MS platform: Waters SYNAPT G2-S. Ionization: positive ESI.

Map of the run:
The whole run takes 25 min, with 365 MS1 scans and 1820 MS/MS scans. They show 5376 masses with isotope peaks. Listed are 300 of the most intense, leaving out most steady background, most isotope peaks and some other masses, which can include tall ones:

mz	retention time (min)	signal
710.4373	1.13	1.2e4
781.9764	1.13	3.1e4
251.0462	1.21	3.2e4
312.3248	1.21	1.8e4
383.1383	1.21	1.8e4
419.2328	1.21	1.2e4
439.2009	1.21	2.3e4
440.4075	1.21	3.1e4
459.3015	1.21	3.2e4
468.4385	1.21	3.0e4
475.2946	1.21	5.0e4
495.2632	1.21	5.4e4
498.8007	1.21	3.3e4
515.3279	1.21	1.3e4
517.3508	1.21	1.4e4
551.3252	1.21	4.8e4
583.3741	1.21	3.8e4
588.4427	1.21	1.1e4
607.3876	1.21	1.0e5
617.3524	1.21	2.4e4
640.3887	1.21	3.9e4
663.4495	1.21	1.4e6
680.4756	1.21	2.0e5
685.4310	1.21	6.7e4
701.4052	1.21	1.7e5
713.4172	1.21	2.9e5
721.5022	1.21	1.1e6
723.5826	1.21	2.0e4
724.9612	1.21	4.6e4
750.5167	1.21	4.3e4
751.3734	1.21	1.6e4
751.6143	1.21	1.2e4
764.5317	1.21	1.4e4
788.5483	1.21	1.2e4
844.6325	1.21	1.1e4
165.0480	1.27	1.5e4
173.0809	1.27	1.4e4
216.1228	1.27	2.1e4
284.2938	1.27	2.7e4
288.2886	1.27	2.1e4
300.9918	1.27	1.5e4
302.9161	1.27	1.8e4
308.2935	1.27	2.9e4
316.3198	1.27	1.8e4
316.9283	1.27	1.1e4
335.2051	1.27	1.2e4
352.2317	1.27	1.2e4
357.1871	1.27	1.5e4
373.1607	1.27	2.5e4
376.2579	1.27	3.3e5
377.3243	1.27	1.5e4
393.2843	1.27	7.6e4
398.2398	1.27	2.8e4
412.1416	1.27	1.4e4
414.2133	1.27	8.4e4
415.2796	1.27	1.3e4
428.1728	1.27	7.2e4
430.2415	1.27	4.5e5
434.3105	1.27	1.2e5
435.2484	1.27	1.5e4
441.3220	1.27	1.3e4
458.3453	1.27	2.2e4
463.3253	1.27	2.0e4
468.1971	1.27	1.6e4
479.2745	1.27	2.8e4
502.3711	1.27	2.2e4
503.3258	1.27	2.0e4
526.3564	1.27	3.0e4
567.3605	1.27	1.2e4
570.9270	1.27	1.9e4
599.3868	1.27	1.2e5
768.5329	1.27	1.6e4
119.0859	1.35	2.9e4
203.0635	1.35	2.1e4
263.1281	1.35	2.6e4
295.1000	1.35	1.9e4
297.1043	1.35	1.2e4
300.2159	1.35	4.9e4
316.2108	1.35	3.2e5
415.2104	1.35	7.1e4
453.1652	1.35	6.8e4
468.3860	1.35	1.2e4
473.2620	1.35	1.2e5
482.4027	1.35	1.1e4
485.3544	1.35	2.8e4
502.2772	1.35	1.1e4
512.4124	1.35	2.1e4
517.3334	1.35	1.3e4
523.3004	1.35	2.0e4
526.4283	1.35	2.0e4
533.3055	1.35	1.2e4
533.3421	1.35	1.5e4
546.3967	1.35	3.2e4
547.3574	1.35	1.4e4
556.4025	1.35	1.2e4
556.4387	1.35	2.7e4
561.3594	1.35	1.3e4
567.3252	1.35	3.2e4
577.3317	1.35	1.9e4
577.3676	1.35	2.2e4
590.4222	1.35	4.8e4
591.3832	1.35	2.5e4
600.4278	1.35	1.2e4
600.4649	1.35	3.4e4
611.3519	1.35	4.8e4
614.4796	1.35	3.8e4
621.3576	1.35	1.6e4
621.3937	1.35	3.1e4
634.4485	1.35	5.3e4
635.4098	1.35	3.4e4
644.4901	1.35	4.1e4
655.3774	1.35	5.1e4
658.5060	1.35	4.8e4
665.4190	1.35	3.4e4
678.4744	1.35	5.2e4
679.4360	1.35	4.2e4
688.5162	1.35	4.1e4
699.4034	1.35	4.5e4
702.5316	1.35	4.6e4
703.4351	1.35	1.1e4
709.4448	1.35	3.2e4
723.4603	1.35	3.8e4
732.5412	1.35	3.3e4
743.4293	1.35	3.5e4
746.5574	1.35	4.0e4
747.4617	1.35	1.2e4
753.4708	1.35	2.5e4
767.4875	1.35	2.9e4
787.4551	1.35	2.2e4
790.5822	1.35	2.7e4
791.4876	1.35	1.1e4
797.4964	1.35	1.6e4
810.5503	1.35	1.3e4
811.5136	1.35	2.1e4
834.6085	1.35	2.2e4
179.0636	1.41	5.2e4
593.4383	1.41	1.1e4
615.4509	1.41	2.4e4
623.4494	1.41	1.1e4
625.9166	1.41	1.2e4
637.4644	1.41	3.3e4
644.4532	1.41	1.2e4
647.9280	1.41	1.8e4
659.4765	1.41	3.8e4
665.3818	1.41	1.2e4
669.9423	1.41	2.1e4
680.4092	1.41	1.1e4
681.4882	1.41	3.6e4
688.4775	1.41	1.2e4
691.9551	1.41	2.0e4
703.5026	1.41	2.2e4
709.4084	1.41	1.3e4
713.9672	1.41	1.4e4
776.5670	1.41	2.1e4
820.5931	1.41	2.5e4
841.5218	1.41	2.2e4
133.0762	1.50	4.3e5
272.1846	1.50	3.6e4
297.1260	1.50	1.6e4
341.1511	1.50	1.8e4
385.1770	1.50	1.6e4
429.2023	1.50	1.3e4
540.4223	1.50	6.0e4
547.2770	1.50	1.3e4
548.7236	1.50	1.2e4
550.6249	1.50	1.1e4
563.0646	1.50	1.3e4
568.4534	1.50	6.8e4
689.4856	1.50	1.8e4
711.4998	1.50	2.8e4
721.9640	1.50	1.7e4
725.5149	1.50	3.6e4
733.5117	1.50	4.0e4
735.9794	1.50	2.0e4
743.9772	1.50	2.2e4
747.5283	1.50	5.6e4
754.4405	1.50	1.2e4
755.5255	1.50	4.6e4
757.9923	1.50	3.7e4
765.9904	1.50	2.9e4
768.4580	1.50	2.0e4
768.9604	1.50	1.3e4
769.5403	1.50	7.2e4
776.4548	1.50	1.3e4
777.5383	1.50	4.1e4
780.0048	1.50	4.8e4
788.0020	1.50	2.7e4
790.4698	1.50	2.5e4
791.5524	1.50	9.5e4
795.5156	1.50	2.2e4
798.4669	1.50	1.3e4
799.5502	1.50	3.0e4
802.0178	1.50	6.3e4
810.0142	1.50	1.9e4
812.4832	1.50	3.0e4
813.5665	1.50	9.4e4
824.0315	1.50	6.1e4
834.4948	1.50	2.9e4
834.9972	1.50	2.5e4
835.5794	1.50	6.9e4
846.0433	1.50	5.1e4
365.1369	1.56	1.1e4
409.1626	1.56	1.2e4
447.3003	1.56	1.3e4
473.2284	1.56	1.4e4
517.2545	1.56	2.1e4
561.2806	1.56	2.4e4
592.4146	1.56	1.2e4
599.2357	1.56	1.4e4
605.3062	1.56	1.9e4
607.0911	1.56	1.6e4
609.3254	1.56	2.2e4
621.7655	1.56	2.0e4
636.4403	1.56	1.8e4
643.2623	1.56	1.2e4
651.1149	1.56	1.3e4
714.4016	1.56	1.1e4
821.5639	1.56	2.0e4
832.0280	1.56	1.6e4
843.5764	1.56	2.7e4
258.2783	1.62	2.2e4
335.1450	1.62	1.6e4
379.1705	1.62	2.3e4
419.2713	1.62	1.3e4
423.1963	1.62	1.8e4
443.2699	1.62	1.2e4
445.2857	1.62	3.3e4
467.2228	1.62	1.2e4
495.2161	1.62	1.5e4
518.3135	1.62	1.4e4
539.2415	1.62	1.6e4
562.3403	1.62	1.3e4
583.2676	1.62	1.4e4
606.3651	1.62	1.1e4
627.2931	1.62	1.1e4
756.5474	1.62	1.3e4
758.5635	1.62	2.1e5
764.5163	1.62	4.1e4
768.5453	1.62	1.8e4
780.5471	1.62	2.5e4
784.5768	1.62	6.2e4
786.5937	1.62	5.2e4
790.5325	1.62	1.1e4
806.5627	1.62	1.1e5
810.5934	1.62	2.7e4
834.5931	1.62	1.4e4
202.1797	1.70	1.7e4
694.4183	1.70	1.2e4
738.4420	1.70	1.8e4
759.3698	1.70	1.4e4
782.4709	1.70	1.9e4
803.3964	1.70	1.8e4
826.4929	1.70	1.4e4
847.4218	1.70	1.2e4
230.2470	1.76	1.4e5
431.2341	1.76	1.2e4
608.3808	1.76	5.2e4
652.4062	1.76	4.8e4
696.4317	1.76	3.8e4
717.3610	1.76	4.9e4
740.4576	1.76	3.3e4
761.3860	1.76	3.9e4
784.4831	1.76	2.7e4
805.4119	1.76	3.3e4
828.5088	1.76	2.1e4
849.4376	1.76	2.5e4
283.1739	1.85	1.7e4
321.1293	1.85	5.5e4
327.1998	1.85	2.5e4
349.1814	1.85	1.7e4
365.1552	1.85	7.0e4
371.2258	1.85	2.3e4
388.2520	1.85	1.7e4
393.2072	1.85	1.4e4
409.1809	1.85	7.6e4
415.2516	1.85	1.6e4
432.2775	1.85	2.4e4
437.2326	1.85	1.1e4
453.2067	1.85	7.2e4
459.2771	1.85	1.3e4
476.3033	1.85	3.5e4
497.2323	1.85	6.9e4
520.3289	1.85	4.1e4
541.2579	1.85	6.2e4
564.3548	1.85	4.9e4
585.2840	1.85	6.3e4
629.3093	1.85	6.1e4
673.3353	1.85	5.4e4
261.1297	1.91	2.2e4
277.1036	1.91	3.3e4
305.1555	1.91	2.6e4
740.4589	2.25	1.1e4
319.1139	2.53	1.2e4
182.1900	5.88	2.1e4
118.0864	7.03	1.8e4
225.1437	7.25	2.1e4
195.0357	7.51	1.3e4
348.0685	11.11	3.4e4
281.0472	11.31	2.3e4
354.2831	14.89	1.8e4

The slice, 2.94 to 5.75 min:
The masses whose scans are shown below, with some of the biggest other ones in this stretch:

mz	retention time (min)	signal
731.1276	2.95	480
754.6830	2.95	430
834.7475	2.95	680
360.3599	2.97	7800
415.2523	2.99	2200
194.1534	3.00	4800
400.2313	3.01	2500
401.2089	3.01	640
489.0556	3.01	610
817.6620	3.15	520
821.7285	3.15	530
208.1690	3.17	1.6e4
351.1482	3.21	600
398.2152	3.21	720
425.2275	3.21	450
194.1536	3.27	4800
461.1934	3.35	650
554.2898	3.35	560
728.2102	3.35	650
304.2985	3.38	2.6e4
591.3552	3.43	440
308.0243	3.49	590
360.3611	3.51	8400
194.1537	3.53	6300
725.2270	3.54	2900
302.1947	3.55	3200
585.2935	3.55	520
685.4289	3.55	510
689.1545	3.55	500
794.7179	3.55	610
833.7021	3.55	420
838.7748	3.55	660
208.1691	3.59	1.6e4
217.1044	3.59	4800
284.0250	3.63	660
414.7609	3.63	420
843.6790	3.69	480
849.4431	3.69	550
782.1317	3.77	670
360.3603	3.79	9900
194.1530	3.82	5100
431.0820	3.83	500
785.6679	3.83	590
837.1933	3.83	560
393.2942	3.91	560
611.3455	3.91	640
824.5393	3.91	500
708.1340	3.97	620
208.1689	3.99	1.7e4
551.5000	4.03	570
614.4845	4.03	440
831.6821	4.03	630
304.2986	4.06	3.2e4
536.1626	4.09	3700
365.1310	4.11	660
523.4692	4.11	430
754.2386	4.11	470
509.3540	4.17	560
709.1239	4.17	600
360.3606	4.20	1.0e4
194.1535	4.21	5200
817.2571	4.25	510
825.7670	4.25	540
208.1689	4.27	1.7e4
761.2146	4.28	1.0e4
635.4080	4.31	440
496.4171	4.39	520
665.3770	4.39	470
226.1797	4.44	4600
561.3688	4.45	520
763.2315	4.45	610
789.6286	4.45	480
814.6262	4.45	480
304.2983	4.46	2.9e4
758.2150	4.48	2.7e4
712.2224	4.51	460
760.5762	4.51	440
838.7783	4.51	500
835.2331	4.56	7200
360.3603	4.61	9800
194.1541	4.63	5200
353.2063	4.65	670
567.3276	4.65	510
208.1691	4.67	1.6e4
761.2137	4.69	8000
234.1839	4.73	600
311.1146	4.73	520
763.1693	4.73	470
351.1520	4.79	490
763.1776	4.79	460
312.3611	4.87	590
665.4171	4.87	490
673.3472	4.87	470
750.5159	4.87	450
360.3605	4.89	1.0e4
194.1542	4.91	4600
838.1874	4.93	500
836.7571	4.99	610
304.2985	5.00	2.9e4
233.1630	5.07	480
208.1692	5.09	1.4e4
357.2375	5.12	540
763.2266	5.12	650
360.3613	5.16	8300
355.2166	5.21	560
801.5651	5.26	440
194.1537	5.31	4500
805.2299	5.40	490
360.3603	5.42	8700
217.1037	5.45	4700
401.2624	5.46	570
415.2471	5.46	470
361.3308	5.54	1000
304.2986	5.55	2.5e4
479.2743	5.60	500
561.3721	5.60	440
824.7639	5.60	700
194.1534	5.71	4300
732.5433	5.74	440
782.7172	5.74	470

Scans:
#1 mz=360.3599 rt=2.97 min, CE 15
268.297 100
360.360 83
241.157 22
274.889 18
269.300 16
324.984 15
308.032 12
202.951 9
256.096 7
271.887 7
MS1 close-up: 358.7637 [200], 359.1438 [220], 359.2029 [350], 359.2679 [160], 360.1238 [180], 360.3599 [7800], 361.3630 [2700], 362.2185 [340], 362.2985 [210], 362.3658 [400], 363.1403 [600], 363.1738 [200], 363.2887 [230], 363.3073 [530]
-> Ion formula probably C25H46N+.

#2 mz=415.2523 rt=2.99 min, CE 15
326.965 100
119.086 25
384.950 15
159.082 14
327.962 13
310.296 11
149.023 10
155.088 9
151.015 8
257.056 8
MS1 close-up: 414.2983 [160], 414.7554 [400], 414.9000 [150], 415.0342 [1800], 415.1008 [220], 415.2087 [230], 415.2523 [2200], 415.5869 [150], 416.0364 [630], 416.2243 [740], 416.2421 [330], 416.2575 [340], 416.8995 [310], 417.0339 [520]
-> Low-mass fragments fit 119.086 C9H11+. The spectrum may be mixed.

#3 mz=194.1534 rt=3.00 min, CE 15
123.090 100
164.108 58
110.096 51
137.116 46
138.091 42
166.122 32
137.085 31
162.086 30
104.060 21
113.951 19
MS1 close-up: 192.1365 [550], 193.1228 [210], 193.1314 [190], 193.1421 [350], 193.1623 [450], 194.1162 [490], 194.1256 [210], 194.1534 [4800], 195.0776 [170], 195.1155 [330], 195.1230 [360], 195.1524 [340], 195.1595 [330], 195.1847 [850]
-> Ion formula probably C12H20NO+. The call may need more than this one scan. Some main peaks are unassigned, so the spectrum may be mixed.

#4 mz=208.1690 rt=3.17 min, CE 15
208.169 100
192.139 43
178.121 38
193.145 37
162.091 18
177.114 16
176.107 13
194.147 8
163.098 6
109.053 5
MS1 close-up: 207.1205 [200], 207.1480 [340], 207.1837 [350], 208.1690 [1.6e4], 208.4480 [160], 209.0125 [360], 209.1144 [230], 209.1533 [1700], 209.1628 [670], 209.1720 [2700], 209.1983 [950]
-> Ion formula probably C13H22NO+. This scan alone may not settle the call.

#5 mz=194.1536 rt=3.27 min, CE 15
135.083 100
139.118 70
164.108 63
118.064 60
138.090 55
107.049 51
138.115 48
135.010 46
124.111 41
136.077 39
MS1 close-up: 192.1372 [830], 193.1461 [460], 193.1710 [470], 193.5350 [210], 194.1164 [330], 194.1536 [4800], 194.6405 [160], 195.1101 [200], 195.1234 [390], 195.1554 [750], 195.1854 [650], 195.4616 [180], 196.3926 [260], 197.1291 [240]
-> Ion formula probably C12H20NO+. This scan alone may not settle the call. Some main peaks are unassigned, so the spectrum may be mixed.

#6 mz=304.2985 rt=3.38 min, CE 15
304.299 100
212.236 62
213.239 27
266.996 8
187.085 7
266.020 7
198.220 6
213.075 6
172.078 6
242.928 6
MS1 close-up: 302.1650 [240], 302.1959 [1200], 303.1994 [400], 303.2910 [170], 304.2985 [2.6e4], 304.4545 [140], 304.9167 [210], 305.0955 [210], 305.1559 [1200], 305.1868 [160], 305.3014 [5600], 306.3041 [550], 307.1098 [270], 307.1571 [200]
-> Ion formula probably C21H38N+.

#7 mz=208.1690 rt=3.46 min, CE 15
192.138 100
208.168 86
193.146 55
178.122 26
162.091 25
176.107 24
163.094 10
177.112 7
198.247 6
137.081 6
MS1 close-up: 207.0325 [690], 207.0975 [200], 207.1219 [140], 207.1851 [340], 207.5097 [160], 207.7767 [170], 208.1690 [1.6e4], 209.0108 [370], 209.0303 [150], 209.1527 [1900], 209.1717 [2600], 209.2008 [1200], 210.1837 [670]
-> Ion C13H22NO+, likely [M+H]+ of C13H21NO; structure open. This scan alone may not settle the call.
Peaks:
178.122 C11H16NO+ (loss of C2H6)
192.138 C12H18NO+ (loss of CH4)
193.146 C12H19NO+•
208.168 precursor

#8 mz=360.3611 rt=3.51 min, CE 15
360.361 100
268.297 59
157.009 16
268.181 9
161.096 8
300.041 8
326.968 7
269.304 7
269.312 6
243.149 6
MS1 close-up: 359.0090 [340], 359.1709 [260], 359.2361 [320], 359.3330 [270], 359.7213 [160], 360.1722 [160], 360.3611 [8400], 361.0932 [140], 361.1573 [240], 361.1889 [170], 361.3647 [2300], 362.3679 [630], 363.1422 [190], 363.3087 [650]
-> Ion formula probably C25H46N+.

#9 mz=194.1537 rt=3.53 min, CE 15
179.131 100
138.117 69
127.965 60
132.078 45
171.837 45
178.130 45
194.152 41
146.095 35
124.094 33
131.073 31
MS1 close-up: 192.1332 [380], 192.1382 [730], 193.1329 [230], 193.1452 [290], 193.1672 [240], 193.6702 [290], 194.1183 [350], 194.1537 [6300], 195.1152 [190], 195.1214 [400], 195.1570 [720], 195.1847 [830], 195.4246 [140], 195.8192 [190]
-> Unknown.

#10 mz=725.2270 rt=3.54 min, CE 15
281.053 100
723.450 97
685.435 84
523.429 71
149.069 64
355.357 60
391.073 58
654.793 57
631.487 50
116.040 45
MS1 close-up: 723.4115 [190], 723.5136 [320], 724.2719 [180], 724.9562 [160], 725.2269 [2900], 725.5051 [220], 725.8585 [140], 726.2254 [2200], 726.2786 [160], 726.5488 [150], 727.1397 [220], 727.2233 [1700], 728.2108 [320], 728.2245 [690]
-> Ion formula probably C33H41O18+. Some main peaks are unassigned, so the spectrum may be mixed. The spectrum may be mixed.

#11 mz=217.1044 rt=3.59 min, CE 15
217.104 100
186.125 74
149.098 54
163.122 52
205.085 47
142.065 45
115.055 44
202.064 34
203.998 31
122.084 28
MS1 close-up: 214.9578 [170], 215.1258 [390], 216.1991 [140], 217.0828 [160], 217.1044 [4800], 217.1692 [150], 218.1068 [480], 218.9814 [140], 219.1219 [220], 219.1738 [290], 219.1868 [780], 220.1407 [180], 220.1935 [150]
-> Low-mass fragments fit 115.055 C9H7+.

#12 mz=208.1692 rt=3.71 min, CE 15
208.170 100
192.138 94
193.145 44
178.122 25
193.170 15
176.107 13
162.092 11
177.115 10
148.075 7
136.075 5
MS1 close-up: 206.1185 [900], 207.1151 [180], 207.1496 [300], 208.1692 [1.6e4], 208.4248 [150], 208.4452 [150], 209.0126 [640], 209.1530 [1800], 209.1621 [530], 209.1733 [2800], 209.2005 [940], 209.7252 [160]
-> Ion formula probably C13H22NO+.
Structure candidates for C13H21NO [M+H]+, most likely first:
CC(C)(C)c1ccc(O)c(C(C)(C)C)n1 (in silico), p=0.13
something else, p=0.87
Peaks:
136.075 C8H10NO+ (loss of C5H12)
192.138 C12H18NO+ (loss of CH4)
193.145 C12H19NO+•
208.170 precursor

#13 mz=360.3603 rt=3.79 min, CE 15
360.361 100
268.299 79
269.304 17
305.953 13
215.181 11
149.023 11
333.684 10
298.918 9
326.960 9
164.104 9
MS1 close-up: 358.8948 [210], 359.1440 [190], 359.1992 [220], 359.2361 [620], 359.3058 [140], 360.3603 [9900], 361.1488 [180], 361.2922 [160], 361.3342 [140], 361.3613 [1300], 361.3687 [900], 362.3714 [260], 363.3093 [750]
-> [M]+ of C25H46N; a weak lead is Cetalkonium, CCCCCCCCCCCCCCCC[N+](C)(C)Cc1ccccc1 or something close to it.

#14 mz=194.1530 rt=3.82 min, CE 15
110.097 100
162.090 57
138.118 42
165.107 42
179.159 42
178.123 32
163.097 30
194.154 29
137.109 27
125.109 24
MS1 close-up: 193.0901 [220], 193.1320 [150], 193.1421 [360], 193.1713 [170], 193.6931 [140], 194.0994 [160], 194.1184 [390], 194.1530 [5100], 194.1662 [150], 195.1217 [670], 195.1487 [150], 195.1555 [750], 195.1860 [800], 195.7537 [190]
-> Ion formula probably C12H20NO+. The call may need more than this one scan. Some main peaks are unassigned, so the spectrum may be mixed.

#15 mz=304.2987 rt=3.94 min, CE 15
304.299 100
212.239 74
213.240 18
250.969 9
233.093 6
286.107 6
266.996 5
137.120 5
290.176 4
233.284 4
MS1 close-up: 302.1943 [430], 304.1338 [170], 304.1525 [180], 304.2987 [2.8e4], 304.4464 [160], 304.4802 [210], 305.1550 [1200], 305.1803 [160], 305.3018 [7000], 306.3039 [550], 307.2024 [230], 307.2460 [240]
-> [M]+ of C21H38N; a weak lead is Benzododecinium, CCCCCCCCCCCC[N+](C)(C)Cc1ccccc1 or something close to it.
Peaks:
212.239 C14H30N+ (loss of C7H8)
304.299 precursor

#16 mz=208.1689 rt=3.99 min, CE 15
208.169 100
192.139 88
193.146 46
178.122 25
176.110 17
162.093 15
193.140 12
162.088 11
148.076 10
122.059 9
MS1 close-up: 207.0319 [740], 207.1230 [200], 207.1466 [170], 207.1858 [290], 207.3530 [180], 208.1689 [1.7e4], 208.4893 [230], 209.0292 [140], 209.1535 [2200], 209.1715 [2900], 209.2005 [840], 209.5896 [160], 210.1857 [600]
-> Ion C13H22NO+, likely [M+H]+ of C13H21NO; structure open. This scan alone may not settle the call.
Peaks:
192.139 C12H18NO+ (loss of CH4)
193.146 C12H19NO+•
208.169 precursor

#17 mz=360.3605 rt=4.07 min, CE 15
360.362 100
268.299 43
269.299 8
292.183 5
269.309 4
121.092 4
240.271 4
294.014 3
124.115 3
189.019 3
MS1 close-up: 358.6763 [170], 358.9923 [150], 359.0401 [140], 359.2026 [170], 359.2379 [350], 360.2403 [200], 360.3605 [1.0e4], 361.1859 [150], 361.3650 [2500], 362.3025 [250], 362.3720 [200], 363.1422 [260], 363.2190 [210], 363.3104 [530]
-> [M]+ of C25H46N; a weak lead is Cetalkonium, CCCCCCCCCCCCCCCC[N+](C)(C)Cc1ccccc1 or something close to it. Class: Benzene and substituted derivatives.
Peaks:
268.299 C18H38N+ (loss of C7H8)
360.362 precursor

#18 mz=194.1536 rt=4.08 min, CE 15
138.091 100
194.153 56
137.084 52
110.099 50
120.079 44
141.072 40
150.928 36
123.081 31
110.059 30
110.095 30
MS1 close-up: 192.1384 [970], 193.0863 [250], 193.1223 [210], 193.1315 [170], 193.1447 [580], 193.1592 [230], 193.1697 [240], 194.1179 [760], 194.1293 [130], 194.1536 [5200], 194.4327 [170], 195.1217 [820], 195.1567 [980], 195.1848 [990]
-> Ion formula probably C12H20NO+. Some main peaks are unassigned, so the spectrum may be mixed.

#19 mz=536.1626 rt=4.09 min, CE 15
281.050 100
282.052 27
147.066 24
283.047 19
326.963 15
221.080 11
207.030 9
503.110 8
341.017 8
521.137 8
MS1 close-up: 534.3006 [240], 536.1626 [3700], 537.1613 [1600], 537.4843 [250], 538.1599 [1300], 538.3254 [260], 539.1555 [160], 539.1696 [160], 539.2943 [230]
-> Reads as siloxane background ion.

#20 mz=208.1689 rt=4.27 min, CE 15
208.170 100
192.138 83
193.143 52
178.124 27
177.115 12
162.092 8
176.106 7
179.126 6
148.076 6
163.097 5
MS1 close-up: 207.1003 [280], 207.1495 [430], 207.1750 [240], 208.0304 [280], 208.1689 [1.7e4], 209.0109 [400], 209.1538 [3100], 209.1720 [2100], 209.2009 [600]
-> Ion formula probably C13H22NO+. This scan alone may not settle the call.

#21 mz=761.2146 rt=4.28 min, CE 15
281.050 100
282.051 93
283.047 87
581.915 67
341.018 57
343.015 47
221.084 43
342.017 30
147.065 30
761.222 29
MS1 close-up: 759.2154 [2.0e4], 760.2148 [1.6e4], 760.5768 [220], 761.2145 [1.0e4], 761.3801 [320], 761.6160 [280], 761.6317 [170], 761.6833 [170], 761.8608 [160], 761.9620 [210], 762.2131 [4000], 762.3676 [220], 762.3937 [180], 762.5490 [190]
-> Reads as siloxane background ion.

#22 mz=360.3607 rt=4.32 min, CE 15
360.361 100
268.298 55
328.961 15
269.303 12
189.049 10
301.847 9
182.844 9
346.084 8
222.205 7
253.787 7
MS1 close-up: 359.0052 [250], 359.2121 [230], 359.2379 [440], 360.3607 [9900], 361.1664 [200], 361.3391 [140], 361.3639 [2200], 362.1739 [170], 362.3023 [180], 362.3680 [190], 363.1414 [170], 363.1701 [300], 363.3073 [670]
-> [M]+ of C25H46N; a weak lead is Cetalkonium, CCCCCCCCCCCCCCCC[N+](C)(C)Cc1ccccc1 or something close to it.

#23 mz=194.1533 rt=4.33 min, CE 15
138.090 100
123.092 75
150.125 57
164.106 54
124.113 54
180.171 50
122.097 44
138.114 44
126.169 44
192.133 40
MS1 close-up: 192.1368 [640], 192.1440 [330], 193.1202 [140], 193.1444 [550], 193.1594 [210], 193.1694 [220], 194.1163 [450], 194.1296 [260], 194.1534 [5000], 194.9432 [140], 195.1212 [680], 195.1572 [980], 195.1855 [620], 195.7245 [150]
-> Ion formula probably C12H20NO+. Some main peaks are unassigned, so the spectrum may be mixed.

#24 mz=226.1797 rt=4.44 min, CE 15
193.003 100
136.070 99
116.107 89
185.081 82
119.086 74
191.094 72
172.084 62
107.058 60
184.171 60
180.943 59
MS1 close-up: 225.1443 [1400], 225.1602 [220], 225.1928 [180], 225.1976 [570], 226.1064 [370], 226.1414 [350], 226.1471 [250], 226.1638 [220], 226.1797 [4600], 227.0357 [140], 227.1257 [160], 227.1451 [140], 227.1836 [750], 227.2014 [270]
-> Ion formula probably C13H24NO2+. Some main peaks are unassigned, so the spectrum may be mixed.

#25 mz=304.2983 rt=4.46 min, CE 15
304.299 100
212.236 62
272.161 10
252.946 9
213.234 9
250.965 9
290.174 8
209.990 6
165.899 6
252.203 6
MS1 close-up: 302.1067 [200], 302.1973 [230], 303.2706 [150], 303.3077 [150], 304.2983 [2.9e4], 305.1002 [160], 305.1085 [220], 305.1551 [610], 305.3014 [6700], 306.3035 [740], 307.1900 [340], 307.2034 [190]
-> [M]+ of C21H38N; a weak lead is Benzododecinium, CCCCCCCCCCCC[N+](C)(C)Cc1ccccc1 or something close to it.
Peaks:
212.236 C14H30N+ (loss of C7H8)
304.299 precursor

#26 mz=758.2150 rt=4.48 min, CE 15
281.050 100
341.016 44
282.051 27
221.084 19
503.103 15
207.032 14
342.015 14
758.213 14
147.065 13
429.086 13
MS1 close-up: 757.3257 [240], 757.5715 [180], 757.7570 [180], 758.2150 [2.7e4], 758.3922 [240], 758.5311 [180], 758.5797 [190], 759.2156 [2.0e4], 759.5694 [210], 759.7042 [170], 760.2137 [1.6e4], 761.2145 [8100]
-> Reads as siloxane background ion.

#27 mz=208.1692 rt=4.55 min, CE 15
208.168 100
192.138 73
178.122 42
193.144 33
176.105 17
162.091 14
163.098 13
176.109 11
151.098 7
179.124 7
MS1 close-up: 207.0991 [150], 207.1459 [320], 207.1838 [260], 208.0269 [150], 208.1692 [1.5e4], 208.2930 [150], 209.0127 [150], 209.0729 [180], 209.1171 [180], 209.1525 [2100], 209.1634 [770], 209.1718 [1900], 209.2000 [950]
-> Ion C13H22NO+, likely [M+H]+ of C13H21NO; structure open. This scan alone may not settle the call.
Peaks:
151.098 C9H13NO+•
178.122 C11H16NO+ (loss of C2H6)
192.138 C12H18NO+ (loss of CH4)
208.168 precursor

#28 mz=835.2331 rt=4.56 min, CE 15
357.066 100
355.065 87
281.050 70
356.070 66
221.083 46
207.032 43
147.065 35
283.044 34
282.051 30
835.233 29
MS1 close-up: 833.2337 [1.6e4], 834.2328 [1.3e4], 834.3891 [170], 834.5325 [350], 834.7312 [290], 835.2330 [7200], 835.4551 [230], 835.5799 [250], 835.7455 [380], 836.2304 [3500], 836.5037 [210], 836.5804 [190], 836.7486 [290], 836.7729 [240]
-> Reads as siloxane background ion.

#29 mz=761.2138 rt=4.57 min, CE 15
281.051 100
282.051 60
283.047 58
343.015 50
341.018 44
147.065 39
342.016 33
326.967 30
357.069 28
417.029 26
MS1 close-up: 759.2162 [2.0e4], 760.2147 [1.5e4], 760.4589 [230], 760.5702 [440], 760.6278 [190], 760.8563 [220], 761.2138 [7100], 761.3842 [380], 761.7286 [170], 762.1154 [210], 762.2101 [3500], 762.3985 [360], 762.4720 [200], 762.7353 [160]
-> Reads as siloxane background ion. This scan alone may not settle the call.

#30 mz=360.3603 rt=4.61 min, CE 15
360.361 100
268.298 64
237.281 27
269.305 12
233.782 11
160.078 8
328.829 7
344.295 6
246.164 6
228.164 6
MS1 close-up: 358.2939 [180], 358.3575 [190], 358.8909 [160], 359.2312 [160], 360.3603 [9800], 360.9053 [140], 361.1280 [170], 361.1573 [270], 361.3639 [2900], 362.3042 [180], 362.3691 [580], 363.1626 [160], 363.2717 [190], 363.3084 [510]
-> Ion formula probably C25H46N+.

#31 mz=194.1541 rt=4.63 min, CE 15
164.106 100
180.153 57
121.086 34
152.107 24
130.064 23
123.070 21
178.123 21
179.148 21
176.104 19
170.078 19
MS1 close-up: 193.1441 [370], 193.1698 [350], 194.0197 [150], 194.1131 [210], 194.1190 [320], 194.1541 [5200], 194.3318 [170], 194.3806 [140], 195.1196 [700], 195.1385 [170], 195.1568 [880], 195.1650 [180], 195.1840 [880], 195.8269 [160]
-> Ion formula probably C12H20NO+. This scan alone may not settle the call. Some main peaks are unassigned, so the spectrum may be mixed.

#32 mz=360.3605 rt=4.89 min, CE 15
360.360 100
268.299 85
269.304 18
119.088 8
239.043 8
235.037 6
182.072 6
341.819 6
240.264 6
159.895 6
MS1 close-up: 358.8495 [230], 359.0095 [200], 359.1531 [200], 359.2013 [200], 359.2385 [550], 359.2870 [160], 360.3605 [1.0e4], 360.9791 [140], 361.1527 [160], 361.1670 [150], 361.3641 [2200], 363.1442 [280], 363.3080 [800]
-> [M]+ of C25H46N; a weak lead is Cetalkonium, CCCCCCCCCCCCCCCC[N+](C)(C)Cc1ccccc1 or something close to it. Class: Benzene and substituted derivatives.
Peaks:
268.299 C18H38N+ (loss of C7H8)
360.360 precursor

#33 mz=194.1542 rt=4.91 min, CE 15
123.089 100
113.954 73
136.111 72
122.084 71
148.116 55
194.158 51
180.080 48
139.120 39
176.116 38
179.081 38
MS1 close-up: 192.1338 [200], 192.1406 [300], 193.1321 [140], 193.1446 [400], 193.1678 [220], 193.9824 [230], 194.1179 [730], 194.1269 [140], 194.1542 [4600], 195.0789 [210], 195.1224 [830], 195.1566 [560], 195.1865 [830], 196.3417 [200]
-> Unknown.

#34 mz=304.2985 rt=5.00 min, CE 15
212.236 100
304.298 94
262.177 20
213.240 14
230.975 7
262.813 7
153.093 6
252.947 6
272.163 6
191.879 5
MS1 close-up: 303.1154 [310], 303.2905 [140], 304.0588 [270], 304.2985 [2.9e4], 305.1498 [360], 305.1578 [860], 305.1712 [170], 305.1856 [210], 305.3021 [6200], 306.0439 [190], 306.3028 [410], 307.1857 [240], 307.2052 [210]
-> Ion formula probably C21H38N+.

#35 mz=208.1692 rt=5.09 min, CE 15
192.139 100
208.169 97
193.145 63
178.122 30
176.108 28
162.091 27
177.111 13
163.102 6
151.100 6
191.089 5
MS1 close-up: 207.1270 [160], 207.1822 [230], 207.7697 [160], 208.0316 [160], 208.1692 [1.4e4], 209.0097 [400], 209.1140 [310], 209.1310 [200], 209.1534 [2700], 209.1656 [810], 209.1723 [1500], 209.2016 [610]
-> Ion formula probably C13H22NO+.
Structure candidates for C13H21NO [M+H]+, most likely first:
CC(C)(C)c1ccc(O)c(C(C)(C)C)n1 (in silico), p=0.13
something else, p=0.87
Peaks:
178.122 C11H16NO+ (loss of C2H6)
192.139 C12H18NO+ (loss of CH4)
193.145 C12H19NO+•
208.169 precursor

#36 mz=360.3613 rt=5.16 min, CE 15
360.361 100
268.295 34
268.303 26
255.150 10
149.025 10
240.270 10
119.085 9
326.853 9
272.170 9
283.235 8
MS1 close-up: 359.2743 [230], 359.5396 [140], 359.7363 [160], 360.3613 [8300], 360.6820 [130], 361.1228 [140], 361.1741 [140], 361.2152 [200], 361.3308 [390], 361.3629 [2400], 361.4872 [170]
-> Ion formula probably C25H46N+.

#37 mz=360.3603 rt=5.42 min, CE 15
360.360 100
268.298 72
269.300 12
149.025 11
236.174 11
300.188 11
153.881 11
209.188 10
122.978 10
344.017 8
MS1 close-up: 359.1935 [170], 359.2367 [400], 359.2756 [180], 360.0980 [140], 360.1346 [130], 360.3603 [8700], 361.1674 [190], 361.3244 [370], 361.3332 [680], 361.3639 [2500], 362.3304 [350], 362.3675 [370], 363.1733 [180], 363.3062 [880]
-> [M]+ of C25H46N; a weak lead is Cetalkonium, CCCCCCCCCCCCCCCC[N+](C)(C)Cc1ccccc1 or something close to it.

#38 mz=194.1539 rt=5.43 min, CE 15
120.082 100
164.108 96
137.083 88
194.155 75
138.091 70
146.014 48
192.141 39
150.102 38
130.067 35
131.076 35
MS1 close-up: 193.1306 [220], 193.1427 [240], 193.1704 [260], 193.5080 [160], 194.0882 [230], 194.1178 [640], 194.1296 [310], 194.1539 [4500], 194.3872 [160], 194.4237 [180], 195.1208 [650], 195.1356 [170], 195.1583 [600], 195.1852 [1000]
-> Ion formula probably C12H20NO+.

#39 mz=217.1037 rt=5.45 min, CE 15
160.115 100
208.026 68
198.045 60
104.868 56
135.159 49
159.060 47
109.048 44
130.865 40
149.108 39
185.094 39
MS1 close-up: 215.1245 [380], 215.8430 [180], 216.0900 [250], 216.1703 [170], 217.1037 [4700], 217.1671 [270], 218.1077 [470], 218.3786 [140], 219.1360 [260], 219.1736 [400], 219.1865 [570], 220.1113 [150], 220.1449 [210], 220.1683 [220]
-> No annotation.

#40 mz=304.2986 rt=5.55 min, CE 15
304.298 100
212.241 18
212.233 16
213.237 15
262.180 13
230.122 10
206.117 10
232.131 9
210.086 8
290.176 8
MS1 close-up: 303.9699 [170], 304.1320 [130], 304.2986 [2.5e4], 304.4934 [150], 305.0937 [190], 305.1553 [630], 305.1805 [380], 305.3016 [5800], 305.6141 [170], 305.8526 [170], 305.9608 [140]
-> Composition C21H38N+; not identified further. This scan alone may not settle the call.

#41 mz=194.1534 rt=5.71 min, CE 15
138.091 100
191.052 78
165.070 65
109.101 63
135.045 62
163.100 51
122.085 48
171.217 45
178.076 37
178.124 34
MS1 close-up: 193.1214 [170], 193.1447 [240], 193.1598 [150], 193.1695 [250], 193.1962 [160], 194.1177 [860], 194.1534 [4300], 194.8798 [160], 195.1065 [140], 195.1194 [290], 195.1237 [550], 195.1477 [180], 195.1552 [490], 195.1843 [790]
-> Ion formula probably C12H20NO+. Some main peaks are unassigned, so the spectrum may be mixed.

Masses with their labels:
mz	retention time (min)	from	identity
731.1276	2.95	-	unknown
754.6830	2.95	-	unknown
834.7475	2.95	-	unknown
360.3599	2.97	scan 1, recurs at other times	tentatively C25H46N+ (perhaps background, or a peak's tail)
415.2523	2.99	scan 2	unknown
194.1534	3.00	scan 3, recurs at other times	tentatively C12H20NO+ (the spectrum may be mixed) (perhaps background, or a peak's tail)
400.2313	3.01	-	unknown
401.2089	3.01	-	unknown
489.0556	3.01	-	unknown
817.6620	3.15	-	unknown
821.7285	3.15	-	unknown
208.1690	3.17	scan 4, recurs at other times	tentatively C13H22NO+ (perhaps background, or a peak's tail)
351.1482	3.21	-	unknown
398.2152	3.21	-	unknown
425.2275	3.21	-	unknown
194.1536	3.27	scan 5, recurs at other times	tentatively C12H20NO+ (the spectrum may be mixed) (perhaps background, or a peak's tail)
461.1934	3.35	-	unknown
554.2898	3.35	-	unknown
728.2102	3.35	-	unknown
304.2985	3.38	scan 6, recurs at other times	tentatively C21H38N+ (perhaps background, or a peak's tail)
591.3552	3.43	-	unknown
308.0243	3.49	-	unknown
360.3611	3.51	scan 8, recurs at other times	tentatively C25H46N+ (perhaps background, or a peak's tail)
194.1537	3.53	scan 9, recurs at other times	unknown (perhaps background, or a peak's tail)
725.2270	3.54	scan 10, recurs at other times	tentatively C33H41O18+ (the spectrum may be mixed) (perhaps background, or a peak's tail)
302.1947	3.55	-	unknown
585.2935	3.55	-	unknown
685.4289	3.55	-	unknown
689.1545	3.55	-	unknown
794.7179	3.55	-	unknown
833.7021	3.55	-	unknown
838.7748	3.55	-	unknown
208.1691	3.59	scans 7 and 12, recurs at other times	probably C13H21NO [M+H]+ (perhaps background, or a peak's tail)
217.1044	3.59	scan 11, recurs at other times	unknown (perhaps background, or a peak's tail)
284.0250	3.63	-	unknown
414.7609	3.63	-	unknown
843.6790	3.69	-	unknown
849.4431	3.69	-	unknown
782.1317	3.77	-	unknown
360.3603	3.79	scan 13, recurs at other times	tentatively Cetalkonium or an isomer, C25H46N [M]+, usually a lab contaminant (perhaps background, or a peak's tail)
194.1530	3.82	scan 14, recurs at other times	tentatively C12H20NO+ (the spectrum may be mixed) (perhaps background, or a peak's tail)
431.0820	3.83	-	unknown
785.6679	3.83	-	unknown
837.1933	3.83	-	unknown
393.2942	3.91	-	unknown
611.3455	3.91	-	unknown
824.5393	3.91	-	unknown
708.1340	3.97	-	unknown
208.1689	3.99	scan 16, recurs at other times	probably C13H21NO [M+H]+ (perhaps background, or a peak's tail)
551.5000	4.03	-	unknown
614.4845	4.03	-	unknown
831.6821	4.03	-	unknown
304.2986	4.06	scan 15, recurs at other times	tentatively Benzododecinium or an isomer, C21H38N [M]+, usually a lab contaminant (perhaps background, or a peak's tail)
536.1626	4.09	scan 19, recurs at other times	probably a siloxane background ion (perhaps background, or a peak's tail)
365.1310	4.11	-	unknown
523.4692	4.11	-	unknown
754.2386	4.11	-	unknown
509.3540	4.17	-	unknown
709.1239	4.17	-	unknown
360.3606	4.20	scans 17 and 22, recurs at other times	tentatively Cetalkonium or an isomer, C25H46N [M]+, usually a lab contaminant (perhaps background, or a peak's tail)
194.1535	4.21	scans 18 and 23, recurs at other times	tentatively C12H20NO+ (the spectrum may be mixed) (perhaps background, or a peak's tail)
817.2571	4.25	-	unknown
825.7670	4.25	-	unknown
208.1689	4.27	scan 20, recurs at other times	tentatively C13H22NO+ (perhaps background, or a peak's tail)
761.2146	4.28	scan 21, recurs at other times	probably a siloxane background ion (perhaps background, or a peak's tail)
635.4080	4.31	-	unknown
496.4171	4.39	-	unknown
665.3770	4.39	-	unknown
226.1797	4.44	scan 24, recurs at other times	tentatively C13H24NO2+ (the spectrum may be mixed) (perhaps background, or a peak's tail)
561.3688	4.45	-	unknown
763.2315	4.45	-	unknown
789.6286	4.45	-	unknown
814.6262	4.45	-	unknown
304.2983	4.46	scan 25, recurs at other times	tentatively Benzododecinium or an isomer, C21H38N [M]+, usually a lab contaminant (perhaps background, or a peak's tail)
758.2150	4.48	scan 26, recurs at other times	probably a siloxane background ion (perhaps background, or a peak's tail)
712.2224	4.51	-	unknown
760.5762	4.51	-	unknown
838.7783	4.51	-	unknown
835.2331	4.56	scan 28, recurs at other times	probably a siloxane background ion (perhaps background, or a peak's tail)
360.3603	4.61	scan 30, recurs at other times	tentatively C25H46N+ (perhaps background, or a peak's tail)
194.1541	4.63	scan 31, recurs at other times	tentatively C12H20NO+ (the spectrum may be mixed) (perhaps background, or a peak's tail)
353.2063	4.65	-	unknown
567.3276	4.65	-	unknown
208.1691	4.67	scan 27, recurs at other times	probably C13H21NO [M+H]+ (perhaps background, or a peak's tail)
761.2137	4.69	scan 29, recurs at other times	probably a siloxane background ion (perhaps background, or a peak's tail)
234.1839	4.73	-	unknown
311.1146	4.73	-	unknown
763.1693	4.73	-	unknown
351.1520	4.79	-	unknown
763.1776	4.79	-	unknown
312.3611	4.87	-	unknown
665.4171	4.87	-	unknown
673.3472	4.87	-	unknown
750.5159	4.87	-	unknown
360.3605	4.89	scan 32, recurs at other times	tentatively Cetalkonium or an isomer, C25H46N [M]+, usually a lab contaminant (perhaps background, or a peak's tail)
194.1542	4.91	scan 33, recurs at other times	unknown (perhaps background, or a peak's tail)
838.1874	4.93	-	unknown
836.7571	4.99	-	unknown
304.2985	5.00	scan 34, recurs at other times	tentatively C21H38N+ (perhaps background, or a peak's tail)
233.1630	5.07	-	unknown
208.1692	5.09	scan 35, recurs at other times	tentatively C13H22NO+ (perhaps background, or a peak's tail)
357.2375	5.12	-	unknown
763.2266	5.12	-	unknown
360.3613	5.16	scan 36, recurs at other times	tentatively C25H46N+ (perhaps background, or a peak's tail)
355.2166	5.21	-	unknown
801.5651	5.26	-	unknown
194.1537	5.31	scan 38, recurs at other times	tentatively C12H20NO+ (perhaps background, or a peak's tail)
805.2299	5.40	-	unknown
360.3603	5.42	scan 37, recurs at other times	tentatively Cetalkonium or an isomer, C25H46N [M]+, usually a lab contaminant (perhaps background, or a peak's tail)
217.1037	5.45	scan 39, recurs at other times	unknown (perhaps background, or a peak's tail)
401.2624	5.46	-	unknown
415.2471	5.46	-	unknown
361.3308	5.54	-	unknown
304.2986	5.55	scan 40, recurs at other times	probably C21H38N+ (perhaps background, or a peak's tail)
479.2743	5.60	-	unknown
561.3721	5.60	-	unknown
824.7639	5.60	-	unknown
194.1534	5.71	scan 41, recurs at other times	tentatively C12H20NO+ (the spectrum may be mixed) (perhaps background, or a peak's tail)
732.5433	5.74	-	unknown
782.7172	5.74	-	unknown